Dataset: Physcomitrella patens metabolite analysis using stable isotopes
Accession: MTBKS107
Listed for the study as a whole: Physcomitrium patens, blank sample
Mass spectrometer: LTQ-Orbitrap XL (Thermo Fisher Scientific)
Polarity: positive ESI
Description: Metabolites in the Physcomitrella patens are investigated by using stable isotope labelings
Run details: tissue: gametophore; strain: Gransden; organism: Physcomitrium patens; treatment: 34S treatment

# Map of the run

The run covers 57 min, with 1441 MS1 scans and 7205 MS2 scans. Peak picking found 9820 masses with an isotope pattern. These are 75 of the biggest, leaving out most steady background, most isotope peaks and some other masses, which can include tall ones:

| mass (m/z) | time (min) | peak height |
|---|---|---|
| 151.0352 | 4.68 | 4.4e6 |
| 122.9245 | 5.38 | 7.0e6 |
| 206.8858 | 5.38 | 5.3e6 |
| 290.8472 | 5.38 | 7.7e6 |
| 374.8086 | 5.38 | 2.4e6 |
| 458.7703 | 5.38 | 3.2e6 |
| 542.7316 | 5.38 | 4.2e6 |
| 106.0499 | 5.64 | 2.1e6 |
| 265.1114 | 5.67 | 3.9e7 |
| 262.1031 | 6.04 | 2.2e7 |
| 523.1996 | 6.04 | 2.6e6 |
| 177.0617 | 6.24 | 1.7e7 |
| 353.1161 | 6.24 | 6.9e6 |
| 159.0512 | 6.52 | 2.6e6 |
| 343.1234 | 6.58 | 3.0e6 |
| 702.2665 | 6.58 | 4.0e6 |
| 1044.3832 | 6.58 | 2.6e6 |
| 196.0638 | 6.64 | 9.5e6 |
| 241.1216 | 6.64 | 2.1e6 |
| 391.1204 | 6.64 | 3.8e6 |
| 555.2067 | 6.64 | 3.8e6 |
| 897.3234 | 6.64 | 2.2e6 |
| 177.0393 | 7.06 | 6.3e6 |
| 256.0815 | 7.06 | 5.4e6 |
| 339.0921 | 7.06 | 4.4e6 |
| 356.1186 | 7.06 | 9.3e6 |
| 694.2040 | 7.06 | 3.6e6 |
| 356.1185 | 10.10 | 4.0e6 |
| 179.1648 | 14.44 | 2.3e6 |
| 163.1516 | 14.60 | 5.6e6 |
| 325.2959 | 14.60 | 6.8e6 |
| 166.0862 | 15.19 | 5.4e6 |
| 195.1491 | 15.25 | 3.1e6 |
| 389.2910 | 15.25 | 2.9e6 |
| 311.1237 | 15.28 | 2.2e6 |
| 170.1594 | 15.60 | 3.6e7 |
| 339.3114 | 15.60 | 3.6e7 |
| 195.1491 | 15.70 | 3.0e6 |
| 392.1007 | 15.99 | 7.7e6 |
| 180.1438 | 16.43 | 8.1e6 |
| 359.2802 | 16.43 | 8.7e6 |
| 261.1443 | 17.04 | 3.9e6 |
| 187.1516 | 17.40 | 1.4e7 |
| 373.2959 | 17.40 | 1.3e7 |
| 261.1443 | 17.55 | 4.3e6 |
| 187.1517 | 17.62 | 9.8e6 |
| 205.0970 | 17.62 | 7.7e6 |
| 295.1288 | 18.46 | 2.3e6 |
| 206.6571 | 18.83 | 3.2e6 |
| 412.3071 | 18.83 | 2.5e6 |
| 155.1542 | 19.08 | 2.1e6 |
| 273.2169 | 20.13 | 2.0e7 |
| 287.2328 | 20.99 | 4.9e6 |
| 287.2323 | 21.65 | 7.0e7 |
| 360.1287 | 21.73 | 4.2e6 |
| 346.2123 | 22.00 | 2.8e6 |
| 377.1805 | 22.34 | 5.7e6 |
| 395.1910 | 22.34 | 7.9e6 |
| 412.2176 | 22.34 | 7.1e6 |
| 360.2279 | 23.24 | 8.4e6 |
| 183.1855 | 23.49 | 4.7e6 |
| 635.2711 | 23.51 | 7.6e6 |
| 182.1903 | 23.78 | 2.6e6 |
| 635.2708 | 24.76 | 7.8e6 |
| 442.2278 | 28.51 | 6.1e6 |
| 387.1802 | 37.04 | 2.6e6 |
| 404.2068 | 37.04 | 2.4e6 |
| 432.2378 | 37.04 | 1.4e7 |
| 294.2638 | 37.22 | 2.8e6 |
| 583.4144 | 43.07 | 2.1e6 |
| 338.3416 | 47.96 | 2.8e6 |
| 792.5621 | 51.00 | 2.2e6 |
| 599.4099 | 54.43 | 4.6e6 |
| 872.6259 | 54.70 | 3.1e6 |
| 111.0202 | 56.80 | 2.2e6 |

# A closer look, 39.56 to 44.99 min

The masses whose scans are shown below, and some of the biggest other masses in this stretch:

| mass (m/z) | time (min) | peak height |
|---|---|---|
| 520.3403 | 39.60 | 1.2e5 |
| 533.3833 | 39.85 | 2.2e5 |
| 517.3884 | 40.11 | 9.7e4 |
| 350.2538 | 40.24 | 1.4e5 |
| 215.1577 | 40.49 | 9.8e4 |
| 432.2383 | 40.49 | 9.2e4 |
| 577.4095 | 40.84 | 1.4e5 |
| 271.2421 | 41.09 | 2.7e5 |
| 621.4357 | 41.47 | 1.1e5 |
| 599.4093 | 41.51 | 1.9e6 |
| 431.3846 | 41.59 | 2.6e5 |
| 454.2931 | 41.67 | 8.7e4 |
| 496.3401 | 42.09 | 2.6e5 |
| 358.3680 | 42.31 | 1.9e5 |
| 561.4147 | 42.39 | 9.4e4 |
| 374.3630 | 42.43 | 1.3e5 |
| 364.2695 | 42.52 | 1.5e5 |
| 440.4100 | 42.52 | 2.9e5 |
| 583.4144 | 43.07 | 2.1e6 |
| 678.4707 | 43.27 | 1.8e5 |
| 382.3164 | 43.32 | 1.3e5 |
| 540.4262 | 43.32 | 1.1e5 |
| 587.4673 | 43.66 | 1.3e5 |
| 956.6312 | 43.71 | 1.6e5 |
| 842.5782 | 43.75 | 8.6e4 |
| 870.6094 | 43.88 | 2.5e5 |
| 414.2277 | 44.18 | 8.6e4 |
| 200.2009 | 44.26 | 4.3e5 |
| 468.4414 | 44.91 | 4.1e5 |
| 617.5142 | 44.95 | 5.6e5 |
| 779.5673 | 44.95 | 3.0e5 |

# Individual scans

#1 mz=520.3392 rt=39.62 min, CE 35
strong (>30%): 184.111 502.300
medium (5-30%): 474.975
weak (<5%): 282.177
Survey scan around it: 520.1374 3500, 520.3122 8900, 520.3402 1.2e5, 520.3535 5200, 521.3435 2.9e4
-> Best ion formula, uncertain: C26H51NO7P+. This scan alone may not settle the call.

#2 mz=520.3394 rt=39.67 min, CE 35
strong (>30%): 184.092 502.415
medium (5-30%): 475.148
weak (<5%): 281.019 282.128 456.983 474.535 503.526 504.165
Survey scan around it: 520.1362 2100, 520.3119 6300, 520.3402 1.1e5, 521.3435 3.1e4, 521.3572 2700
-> Best ion formula, uncertain: C26H51NO7P+. This scan alone may not settle the call. Some main peaks are unassigned, so the spectrum may be mixed.

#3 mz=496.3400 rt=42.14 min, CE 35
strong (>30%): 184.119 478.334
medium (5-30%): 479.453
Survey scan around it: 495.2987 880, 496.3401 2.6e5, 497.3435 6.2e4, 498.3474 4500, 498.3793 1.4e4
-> Best ion formula, uncertain: C24H51NO7P+. This scan alone may not settle the call.

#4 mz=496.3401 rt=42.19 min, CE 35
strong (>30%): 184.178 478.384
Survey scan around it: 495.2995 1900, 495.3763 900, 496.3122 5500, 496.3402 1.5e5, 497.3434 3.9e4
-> Best ion formula, uncertain: C24H51NO7P+. This scan alone may not settle the call. Some main peaks are unassigned, so the spectrum may be mixed.

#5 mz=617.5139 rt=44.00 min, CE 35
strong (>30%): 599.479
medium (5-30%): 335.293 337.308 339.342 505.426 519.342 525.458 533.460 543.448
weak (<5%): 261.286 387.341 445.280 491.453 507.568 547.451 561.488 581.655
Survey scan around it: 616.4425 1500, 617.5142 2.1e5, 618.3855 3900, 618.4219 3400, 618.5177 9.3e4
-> Best ion formula, uncertain: C39H69O5+. This scan alone may not settle the call. Some main peaks are unassigned, so the spectrum may be mixed.

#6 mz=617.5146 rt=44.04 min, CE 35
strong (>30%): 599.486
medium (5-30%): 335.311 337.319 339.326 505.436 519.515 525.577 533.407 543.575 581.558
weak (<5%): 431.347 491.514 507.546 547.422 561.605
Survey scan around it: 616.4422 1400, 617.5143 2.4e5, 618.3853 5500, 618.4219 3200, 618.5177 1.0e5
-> Best ion formula, uncertain: C39H69O5+. This scan alone may not settle the call. Some main peaks are unassigned, so the spectrum may be mixed.

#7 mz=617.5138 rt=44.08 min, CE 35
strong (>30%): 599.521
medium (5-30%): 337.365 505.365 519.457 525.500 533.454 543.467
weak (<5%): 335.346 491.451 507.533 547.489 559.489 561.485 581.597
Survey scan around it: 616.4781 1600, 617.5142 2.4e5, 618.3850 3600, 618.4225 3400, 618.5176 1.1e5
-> Best ion formula, uncertain: C39H69O5+. This scan alone may not settle the call. Some main peaks are unassigned, so the spectrum may be mixed.

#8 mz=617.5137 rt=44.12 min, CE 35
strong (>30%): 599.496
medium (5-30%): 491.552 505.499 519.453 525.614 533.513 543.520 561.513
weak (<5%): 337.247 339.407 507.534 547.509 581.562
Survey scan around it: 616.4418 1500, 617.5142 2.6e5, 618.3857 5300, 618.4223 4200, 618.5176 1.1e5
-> Best ion formula, uncertain: C39H69O5+.

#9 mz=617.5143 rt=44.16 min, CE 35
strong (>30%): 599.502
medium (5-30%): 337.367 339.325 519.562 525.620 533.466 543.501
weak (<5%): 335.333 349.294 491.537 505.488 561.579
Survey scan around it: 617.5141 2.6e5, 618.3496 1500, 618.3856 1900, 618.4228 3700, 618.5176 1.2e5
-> Best ion formula, uncertain: C39H69O5+.

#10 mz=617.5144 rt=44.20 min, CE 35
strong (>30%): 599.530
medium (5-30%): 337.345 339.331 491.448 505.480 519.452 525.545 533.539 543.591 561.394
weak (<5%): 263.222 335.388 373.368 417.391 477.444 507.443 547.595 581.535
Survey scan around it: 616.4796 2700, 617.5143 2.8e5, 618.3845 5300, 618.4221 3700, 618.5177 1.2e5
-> Best ion formula, uncertain: C39H69O5+. This scan alone may not settle the call. Some main peaks are unassigned, so the spectrum may be mixed.

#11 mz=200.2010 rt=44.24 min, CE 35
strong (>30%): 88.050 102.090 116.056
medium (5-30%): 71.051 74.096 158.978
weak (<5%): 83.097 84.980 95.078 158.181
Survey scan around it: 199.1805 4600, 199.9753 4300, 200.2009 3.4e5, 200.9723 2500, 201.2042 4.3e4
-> Best ion formula, uncertain: C12H26NO+. Some main peaks are unassigned, so the spectrum may be mixed.

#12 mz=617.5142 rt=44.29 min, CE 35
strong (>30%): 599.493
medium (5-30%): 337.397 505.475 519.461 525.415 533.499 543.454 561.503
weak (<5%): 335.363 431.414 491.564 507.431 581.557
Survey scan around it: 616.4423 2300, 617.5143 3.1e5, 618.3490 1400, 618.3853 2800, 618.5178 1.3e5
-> Best ion formula, uncertain: C39H69O5+. This scan alone may not settle the call. Some main peaks are unassigned, so the spectrum may be mixed.

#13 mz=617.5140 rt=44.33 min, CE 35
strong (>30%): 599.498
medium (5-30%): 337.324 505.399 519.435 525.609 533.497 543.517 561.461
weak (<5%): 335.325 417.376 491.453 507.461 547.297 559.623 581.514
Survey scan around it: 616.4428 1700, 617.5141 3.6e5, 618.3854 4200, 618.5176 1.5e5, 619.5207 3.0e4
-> Best ion formula, uncertain: C39H69O5+. This scan alone may not settle the call.

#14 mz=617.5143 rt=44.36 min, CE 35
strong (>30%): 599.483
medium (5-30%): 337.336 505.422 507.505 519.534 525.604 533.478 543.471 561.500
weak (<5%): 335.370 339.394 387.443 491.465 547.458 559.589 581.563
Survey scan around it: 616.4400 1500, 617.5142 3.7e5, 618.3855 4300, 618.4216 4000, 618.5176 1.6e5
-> Best ion formula, uncertain: C39H69O5+. This scan alone may not settle the call. Some main peaks are unassigned, so the spectrum may be mixed.

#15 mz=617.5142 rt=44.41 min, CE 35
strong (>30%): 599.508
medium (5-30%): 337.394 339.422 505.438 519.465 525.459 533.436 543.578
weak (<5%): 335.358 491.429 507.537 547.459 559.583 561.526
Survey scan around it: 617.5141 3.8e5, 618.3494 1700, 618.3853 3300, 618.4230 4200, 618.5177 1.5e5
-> Best ion formula, uncertain: C39H69O5+.

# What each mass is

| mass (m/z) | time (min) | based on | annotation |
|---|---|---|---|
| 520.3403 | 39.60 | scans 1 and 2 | tentatively C26H51NO7P+ |
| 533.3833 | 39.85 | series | probably an ethoxylated polymer, in a series with steps of C2H4O |
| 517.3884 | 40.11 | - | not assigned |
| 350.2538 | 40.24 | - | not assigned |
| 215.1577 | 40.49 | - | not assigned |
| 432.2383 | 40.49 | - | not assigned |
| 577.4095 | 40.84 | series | probably an ethoxylated polymer, in a series with steps of C2H4O |
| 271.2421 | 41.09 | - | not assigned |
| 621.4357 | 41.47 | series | probably an ethoxylated polymer, in a series with steps of C2H4O |
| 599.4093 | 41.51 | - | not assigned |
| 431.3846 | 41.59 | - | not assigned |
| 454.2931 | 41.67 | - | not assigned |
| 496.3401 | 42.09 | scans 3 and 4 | tentatively C24H51NO7P+ |
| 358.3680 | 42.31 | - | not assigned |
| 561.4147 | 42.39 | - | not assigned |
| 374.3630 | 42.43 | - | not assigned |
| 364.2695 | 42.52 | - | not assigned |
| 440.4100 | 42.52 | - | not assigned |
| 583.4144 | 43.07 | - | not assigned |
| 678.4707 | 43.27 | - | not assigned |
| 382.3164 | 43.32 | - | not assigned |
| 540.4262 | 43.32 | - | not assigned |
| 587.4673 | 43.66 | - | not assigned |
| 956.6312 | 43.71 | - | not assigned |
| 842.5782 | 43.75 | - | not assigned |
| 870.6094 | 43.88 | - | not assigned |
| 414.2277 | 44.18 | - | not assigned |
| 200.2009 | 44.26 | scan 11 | tentatively C12H26NO+ (the spectrum may be mixed) |
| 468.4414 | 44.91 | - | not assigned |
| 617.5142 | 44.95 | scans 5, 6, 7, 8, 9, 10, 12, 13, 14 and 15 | tentatively C39H69O5+ (the spectrum may be mixed) |
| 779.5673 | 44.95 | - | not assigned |